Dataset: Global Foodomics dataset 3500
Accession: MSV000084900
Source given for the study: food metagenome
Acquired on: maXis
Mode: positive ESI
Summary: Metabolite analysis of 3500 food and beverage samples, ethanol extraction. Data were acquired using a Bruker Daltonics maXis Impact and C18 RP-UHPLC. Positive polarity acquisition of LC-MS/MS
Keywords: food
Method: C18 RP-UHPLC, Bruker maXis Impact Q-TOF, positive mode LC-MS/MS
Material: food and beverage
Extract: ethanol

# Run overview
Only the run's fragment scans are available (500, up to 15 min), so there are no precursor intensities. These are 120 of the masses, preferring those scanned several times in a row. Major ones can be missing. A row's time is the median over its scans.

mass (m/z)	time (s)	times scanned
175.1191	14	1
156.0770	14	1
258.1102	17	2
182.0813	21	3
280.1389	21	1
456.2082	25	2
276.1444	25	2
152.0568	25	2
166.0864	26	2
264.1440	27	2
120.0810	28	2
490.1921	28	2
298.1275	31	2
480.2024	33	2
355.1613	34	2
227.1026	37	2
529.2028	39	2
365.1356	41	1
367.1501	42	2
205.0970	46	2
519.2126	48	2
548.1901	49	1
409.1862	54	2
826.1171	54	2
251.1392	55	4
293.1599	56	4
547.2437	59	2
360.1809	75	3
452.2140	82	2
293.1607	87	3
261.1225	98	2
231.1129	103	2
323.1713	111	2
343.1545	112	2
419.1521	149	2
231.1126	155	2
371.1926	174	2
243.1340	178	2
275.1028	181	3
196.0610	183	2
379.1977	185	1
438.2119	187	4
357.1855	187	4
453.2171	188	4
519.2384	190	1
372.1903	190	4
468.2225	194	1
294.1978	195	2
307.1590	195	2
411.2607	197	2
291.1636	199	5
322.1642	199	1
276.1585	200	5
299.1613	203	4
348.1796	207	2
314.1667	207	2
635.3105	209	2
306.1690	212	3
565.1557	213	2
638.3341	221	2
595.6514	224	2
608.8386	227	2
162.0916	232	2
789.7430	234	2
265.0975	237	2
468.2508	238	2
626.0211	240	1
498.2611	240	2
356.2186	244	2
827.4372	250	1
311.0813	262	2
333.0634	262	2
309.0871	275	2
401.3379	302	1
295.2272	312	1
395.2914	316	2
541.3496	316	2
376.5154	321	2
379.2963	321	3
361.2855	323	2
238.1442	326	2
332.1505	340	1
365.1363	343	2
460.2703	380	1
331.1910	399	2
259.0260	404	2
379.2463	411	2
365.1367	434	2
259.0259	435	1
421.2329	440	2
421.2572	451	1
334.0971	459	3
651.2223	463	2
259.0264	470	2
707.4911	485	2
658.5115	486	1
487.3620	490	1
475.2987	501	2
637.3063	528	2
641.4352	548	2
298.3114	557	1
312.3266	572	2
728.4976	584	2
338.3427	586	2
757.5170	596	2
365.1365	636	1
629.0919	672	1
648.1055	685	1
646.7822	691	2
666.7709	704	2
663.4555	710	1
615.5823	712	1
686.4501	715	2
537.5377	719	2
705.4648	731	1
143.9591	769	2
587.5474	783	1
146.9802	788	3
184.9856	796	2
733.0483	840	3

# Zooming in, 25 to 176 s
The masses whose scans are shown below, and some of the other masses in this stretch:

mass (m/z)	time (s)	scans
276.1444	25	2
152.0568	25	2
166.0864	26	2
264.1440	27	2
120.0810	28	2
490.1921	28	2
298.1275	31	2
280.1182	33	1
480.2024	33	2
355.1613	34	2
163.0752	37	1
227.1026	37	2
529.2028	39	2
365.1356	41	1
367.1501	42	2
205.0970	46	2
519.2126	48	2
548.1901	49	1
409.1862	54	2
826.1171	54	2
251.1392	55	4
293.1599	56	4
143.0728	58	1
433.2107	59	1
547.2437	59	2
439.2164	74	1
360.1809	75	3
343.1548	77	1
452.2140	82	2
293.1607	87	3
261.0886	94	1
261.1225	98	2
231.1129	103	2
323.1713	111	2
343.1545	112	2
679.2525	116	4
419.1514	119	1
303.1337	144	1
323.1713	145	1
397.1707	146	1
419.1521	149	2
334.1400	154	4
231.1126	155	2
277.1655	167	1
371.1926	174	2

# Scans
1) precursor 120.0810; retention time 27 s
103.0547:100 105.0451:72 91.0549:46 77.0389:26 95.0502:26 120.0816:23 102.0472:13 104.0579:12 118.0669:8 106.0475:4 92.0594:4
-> Ion formula C8H10N+; adduct and structure open. May be an in-source fragment. Confidence 1.00.
Peaks:
m/z 77.0389 C6H5+ loss of C2H5N
m/z 91.0549 C7H7+ loss of CH3N
m/z 102.0472 C8H6+•
m/z 103.0547 C8H7+ loss of NH3
m/z 120.0816 C8H10N+ precursor

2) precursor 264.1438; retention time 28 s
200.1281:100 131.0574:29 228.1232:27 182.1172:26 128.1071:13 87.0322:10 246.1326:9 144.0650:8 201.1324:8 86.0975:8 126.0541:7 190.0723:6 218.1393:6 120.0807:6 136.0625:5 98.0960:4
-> Ion C11H22NO6+, likely [M+H]+ of C11H21NO6; structure open. Confidence 0.98.
Structure candidates for C11H21NO6 [M+H]+, most likely first:
CC(C)CC(NCC(=O)C(O)C(O)CO)C(=O)O 0.19
CC(C)CC(NCC1(O)OCC(O)C1O)C(=O)O (in silico) 0.16
other 0.65
Peaks:
m/z 86.0975 C5H12N+
m/z 98.0960 C6H12N+
m/z 120.0807 C8H10N+
m/z 126.0541 C6H8NO2+
m/z 128.1071 C7H14NO+
m/z 144.0650 C6H10NO3+
m/z 182.1172 C10H16NO2+
m/z 200.1281 C10H18NO3+ loss of CH2O2 + H2O
m/z 218.1393 C10H20NO4+ loss of CH2O2
m/z 228.1232 C11H18NO4+ loss of 2 H2O
m/z 246.1326 C11H20NO5+ loss of H2O

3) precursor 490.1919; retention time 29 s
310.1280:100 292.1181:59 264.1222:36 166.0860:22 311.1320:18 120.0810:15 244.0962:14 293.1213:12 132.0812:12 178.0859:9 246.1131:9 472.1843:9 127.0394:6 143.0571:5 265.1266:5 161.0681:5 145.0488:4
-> Ion C21H32NO12+, likely [M+H]+ of C21H31NO12; structure open. Confidence 0.99.
Structure candidates for C21H31NO12 [M+H]+, most likely first:
O=C(O)C(Cc1ccccc1)NCC1(O)OCC(O)C(OC2OC(CO)C(O)C(O)C2O)C1O 0.24
O=C(O)C(Cc1ccccc1)NCC1(O)OC(CO)C(OC2OC(CO)C(O)C(O)C2O)C1O (in silico) 0.06
other 0.70
Peaks:
m/z 120.0810 C8H10N+
m/z 127.0394 C6H7O3+
m/z 132.0812 C9H10N+
m/z 145.0488 C6H9O4+
m/z 166.0860 C9H12NO2+
m/z 178.0859 C10H12NO2+
m/z 244.0962 C14H14NO3+
m/z 246.1131 C14H16NO3+
m/z 264.1222 C14H18NO4+
m/z 292.1181 C15H18NO5+
m/z 310.1280 C15H20NO6+

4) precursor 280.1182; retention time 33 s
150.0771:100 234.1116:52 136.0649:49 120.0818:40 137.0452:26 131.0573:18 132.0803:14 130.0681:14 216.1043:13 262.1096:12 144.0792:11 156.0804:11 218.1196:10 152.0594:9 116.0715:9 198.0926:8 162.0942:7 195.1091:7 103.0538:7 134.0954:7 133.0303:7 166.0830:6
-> Ion formula C14H18NO5+; adduct and structure open. Another ion of the same compound would help confirm this. Confidence 0.97.
Peaks:
m/z 103.0538 C8H7+
m/z 116.0715 C5H10NO2+
m/z 120.0818 C8H10N+
m/z 132.0803 C9H10N+
m/z 137.0452 C4H9O5+
m/z 150.0771 C5H12NO4+
m/z 156.0804 C11H10N+
m/z 234.1116 C13H16NO3+ loss of CH2O2

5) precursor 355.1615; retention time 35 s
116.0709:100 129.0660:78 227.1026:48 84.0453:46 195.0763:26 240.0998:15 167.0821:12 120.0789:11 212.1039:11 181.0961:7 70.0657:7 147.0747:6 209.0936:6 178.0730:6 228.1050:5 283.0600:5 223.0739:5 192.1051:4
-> Ion C15H23N4O6+, likely [M+H]+ of C15H22N4O6; structure open. Confidence 0.95.
Structure candidates for C15H22N4O6 [M+H]+, most likely first:
NC(=O)CCC(NC(=O)C1CCC(=O)N1)C(=O)N1CCCC1C(=O)O (in silico) 0.17
other 0.83
Peaks:
m/z 70.0657 C4H8N+
m/z 84.0453 C4H6NO+
m/z 116.0709 C5H10NO2+
m/z 129.0660 C5H9N2O2+
m/z 167.0821 C8H11N2O2+
m/z 195.0763 C9H11N2O3+
m/z 212.1039 C9H14N3O3+
m/z 227.1026 C10H15N2O4+

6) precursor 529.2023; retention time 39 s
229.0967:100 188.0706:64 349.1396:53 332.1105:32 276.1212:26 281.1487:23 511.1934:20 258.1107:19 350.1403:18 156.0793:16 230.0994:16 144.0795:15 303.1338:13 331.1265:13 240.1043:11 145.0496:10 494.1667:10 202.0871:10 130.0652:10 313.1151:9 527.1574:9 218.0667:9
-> Ion C23H33N2O12+, likely [M+H]+ of C23H32N2O12; structure open. Confidence 0.98.
Peaks:
m/z 130.0652 C9H8N+
m/z 145.0496 C6H9O4+
m/z 188.0706 C11H10NO2+
m/z 202.0871 C12H12NO2+
m/z 218.0667 C8H12NO6+
m/z 229.0967 C13H13N2O2+
m/z 258.1107 C12H18O6+•
m/z 281.1487 C14H21N2O4+
m/z 303.1338 C16H19N2O4+
m/z 331.1265 C14H21NO8+•
m/z 332.1105 C14H20O9+•
m/z 349.1396 C17H21N2O6+
m/z 494.1667 C23H28NO11+ loss of H2O + NH3
m/z 511.1934 C23H31N2O11+ loss of H2O

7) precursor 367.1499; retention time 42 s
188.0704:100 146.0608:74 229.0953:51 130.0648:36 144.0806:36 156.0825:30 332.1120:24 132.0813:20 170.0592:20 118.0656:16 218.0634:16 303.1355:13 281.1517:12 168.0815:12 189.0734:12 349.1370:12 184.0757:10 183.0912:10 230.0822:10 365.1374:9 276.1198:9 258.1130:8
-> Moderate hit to 1-beta-D-Glucopyranosyl-L-tryptophan, NC(Cc1cn(C2OC(CO)C(O)C(O)C2O)c2ccccc12)C(=O)O; C17H22N2O7 as [M+H]+. The formula is firmer than the structure.
Peaks:
m/z 118.0656 C8H8N+
m/z 130.0648 C9H8N+
m/z 132.0813 C9H10N+
m/z 144.0806 C10H10N+
m/z 146.0608 C9H8NO+
m/z 168.0815 C12H10N+
m/z 170.0592 C11H8NO+
m/z 183.0912 C12H11N2+
m/z 184.0757 C12H10NO+
m/z 188.0704 C11H10NO2+
m/z 229.0953 C10H15NO5+•
m/z 230.0822 C13H12NO3+
m/z 258.1130 C15H16NO3+
m/z 303.1355 C16H19N2O4+ loss of CH2O2 + H2O
m/z 332.1120 C17H18NO6+ loss of H2O + NH3

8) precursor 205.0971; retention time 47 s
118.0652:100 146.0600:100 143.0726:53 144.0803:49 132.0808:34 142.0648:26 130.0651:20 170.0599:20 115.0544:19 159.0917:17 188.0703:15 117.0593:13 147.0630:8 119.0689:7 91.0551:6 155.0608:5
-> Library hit: Tryptophan; C11H12N2O2; [M+H]+; NC(Cc1c[nH]c2ccccc12)C(=O)O.
Peaks:
m/z 91.0551 C7H7+
m/z 115.0544 C9H7+ loss of C2H6N2O2
m/z 118.0652 C8H8N+ loss of C3H5NO2
m/z 130.0651 C9H8N+ indolylmethyl (quinolinium)
m/z 132.0808 C9H10N+ loss of C2H3NO2
m/z 142.0648 C10H8N+ loss of CH5NO2
m/z 143.0726 C10H9N+•
m/z 144.0803 C10H10N+ loss of CH3NO2
m/z 146.0600 C9H8NO+ loss of C2H5NO
m/z 159.0917 C10H11N2+ tryptophan immonium
m/z 170.0599 C11H8NO+ loss of H2O + NH3
m/z 188.0703 C11H10NO2+ loss of NH3

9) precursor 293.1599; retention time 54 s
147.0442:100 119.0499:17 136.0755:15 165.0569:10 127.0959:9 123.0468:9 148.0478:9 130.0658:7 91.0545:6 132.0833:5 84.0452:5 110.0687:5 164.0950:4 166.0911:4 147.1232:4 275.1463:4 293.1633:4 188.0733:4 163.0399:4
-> Tentatively N=C(N)NCC(O)CCNC(=O)C=Cc1ccc(O)cc1 (C14H20N4O3, [M+H]+). Confidence 0.51.
Structure candidates for C14H20N4O3 [M+H]+, most likely first:
N=C(N)NCC(O)CCNC(=O)C=Cc1ccc(O)cc1 0.51
NC(N)=NCCC(O)CNC(=O)C=Cc1ccc(O)cc1 0.03
other 0.46
Peaks:
m/z 84.0452 C4H6NO+
m/z 91.0545 C7H7+
m/z 119.0499 C8H7O+
m/z 130.0658 C9H8N+
m/z 136.0755 C8H10NO+
m/z 147.0442 C9H7O2+
m/z 163.0399 C9H7O3+
m/z 165.0569 C12H7N+•
m/z 293.1633 C14H21N4O3+ precursor

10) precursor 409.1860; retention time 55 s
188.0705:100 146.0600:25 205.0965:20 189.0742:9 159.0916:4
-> Ion formula C22H25N4O4+; adduct and structure open. Confidence 0.99.
Peaks:
m/z 146.0600 C9H8NO+
m/z 159.0916 C10H11N2+
m/z 188.0705 C11H10NO2+
m/z 205.0965 C11H13N2O2+

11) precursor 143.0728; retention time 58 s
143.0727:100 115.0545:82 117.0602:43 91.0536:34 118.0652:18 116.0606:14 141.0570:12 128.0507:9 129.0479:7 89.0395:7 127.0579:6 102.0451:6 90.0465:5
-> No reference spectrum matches. Formula: undetermined. Small ions: 115.0545 C9H7+, 89.0395 C7H5+.

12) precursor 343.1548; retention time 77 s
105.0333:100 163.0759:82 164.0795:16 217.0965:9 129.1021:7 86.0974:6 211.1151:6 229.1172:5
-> [M+H]+ of C20H22O5; probably Di(propylene glycol) dibenzoate, CC(COCC(C)OC(=O)c1ccccc1)OC(=O)c1ccccc1 or a near isomer. Confidence 0.82. Likely class: Benzene and substituted derivatives.
Structure candidates for C20H22O5 [M+H]+, most likely first:
Di(propylene glycol) dibenzoate, CC(COCC(C)OC(=O)c1ccccc1)OC(=O)c1ccccc1 0.30
2-(2-benzoyloxypropoxy)propyl benzoate, CC(COC(=O)c1ccccc1)OCC(C)OC(=O)c1ccccc1 0.11
3-(3-benzoyloxypropoxy)propyl benzoate, O=C(OCCCOCCCOC(=O)c1ccccc1)c1ccccc1 0.10
2-(1-benzoyloxypropan-2-yloxy)propyl benzoate, CC(COC(=O)c1ccccc1)OC(C)COC(=O)c1ccccc1 0.09
other 0.40
Peaks:
m/z 105.0333 C7H5O+
m/z 163.0759 C10H11O2+

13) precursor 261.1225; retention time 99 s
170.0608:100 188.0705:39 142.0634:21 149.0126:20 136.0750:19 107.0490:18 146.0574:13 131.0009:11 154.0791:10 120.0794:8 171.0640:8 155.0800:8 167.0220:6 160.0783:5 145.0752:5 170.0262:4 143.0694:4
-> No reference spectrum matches. Tentative formulas, best first: C14H17N2O3+, score 0.25.

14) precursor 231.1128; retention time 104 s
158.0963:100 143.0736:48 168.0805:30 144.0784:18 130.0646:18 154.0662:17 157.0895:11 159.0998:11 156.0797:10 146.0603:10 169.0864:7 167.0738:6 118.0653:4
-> Neutral formula C13H14N2O2 ([M+H]+); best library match Tetrahydroharman-3-carboxylic acid, SMILES CC1NC(C(=O)O)Cc2c1[nH]c1ccccc21.
Peaks:
m/z 118.0653 C8H8N+
m/z 130.0646 C9H8N+ indolylmethyl (quinolinium)
m/z 143.0736 C10H9N+•
m/z 146.0603 C9H8NO+ loss of C4H7NO
m/z 154.0662 C11H8N+ loss of C2H7NO2
m/z 157.0895 C11H11N+•
m/z 158.0963 C11H12N+ loss of C2H3NO2
m/z 168.0805 C12H10N+ loss of CH5NO2

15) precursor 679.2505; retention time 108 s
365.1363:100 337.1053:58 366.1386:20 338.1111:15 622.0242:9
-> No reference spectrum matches. Tentative formulas, best first: C33H44O13P+, score 0.12.

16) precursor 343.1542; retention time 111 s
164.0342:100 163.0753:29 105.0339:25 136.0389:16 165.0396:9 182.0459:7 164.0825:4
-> Best ion formula, uncertain: C20H23O5+. Some main peaks are unassigned, so the spectrum may be mixed.

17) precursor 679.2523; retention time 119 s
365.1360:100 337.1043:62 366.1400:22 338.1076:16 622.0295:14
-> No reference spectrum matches. Tentative formulas, best first: C38H40NaO10+, score 0.10.

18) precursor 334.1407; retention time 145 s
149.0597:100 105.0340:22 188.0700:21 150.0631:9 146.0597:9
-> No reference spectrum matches. Tentative formulas, best first: C16H20N3O5+, score 0.24.

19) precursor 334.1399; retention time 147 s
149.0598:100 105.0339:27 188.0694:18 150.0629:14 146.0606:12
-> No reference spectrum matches. Tentative formulas, best first: C16H20N3O5+, score 0.87. The first would be C16H19N3O5 as [M+H]+. Assuming C16H20N3O5+: peaks explained: 149.0598 C9H9O2+, 146.0606 C9H8NO+, 105.0339 C7H5O+.

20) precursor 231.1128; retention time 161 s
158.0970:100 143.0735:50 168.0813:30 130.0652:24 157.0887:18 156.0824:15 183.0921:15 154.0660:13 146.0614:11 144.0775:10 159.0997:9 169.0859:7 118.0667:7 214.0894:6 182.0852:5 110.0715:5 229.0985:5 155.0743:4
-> C13H14N2O2, seen as [M+H]+. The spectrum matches Tetrahydroharman-3-carboxylic acid, CC1NC(C(=O)O)Cc2c1[nH]c1ccccc21 (MSI level 2).
Peaks:
m/z 130.0652 C9H8N+ indolylmethyl (quinolinium)
m/z 143.0735 C10H9N+•
m/z 154.0660 C11H8N+ loss of C2H7NO2
m/z 157.0887 C11H11N+•
m/z 158.0970 C11H12N+ loss of C2H3NO2
m/z 168.0813 C12H10N+ loss of CH5NO2

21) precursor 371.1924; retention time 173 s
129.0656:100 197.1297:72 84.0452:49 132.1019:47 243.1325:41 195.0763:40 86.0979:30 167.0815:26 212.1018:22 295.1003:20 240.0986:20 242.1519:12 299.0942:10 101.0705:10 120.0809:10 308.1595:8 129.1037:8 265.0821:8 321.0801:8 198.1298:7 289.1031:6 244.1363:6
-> Ion C16H27N4O6+, likely [M+H]+ of C16H26N4O6; structure open. Confidence 0.78.
Structure candidates for C16H26N4O6 [M+H]+, most likely first:
CC(C)CC(NC(=O)C(CCC(N)=O)NC(=O)C1CCC(=O)N1)C(=O)O (in silico) 0.09
CCC(C)C(NC(=O)C(CCC(N)=O)NC(=O)C1CCC(=O)N1)C(=O)O (in silico) 0.03
other 0.88
Peaks:
m/z 84.0452 C4H6NO+
m/z 101.0705 C4H9N2O+
m/z 120.0809 C8H10N+
m/z 129.0656 C5H9N2O2+
m/z 132.1019 C6H14NO2+
m/z 167.0815 C8H11N2O2+
m/z 195.0763 C9H11N2O3+
m/z 197.1297 C10H17N2O2+
m/z 240.0986 C10H14N3O4+
m/z 308.1595 C15H22N3O4+ loss of CH5NO2

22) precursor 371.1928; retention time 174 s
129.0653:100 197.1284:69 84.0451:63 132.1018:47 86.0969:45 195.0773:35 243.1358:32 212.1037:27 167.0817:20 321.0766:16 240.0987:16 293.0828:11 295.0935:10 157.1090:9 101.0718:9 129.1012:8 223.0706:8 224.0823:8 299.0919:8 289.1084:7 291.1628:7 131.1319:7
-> Ion C16H27N4O6+, likely [M+H]+ of C16H26N4O6; structure open. Confidence 0.78.
Structure candidates for C16H26N4O6 [M+H]+, most likely first:
CC(C)CC(NC(=O)C(CCC(N)=O)NC(=O)C1CCC(=O)N1)C(=O)O (in silico) 0.09
CCC(C)C(NC(=O)C(CCC(N)=O)NC(=O)C1CCC(=O)N1)C(=O)O (in silico) 0.03
other 0.88
Peaks:
m/z 84.0451 C4H6NO+
m/z 86.0969 C5H12N+
m/z 101.0718 C4H9N2O+
m/z 129.0653 C5H9N2O2+
m/z 132.1018 C6H14NO2+
m/z 157.1090 C6H13N4O+
m/z 167.0817 C8H11N2O2+
m/z 195.0773 C9H11N2O3+
m/z 197.1284 C10H17N2O2+
m/z 212.1037 C9H14N3O3+
m/z 223.0706 C10H11N2O4+
m/z 224.0823 C13H10N3O+
m/z 240.0987 C10H14N3O4+
m/z 243.1358 C14H17N3O+•

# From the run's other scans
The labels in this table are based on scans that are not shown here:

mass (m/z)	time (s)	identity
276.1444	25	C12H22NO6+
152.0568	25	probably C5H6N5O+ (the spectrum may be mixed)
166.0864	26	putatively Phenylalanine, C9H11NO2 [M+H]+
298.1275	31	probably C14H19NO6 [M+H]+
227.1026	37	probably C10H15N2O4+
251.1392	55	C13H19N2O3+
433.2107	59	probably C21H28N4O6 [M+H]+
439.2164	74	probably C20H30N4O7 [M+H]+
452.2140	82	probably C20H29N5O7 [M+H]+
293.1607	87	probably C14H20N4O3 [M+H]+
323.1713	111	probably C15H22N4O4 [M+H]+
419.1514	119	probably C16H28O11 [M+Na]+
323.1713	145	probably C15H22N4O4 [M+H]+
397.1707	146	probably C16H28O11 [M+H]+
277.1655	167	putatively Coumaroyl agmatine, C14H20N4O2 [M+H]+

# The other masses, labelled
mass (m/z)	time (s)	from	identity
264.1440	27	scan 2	probably C11H21NO6 [M+H]+
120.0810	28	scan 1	C8H10N+
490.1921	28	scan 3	probably C21H31NO12 [M+H]+
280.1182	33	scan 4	probably C14H18NO5+
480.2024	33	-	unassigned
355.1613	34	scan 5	probably C15H22N4O6 [M+H]+
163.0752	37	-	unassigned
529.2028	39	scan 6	probably C23H32N2O12 [M+H]+
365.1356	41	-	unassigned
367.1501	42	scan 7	tentatively 1-beta-D-Glucopyranosyl-L-tryptophan or an isomer, C17H22N2O7 [M+H]+
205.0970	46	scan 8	putatively Tryptophan, C11H12N2O2 [M+H]+
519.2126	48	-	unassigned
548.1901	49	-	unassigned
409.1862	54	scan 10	C22H25N4O4+
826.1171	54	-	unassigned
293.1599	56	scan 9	tentatively N=C(N)NCC(O)CCNC(=O)C=Cc1ccc(O)cc1, C14H20N4O3 [M+H]+
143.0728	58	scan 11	unassigned
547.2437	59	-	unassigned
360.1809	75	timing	probably [M+NH4]+ of the molecule that gives 343.1548 (likely Di(propylene glycol) dibenzoate or an isomer), usually a lab contaminant
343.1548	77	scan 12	likely Di(propylene glycol) dibenzoate or an isomer, C20H22O5 [M+H]+, usually a lab contaminant
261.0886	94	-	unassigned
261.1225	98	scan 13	unassigned
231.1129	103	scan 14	putatively Tetrahydroharman-3-carboxylic acid, C13H14N2O2 [M+H]+
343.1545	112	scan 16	tentatively C20H23O5+ (the spectrum may be mixed)
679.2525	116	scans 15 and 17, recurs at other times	unassigned (perhaps background, or a peak's tail)
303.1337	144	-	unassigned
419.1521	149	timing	probably [M+Na]+ of the molecule that gives 397.1707 (C16H28O11)
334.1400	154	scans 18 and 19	unassigned
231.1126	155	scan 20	putatively Tetrahydroharman-3-carboxylic acid, C13H14N2O2 [M+H]+
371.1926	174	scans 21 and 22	probably C16H26N4O6 [M+H]+

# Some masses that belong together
- At 77 s, 2 masses probably come from one molecule, likely Di(propylene glycol) dibenzoate or an isomer (C20H22O5), usually a lab contaminant: 343.1548 [M+H]+ and 360.1809 [M+NH4]+.
- At 146 s, 2 masses probably come from one molecule, C16H28O11: 397.1707 [M+H]+ and 419.1521 [M+Na]+.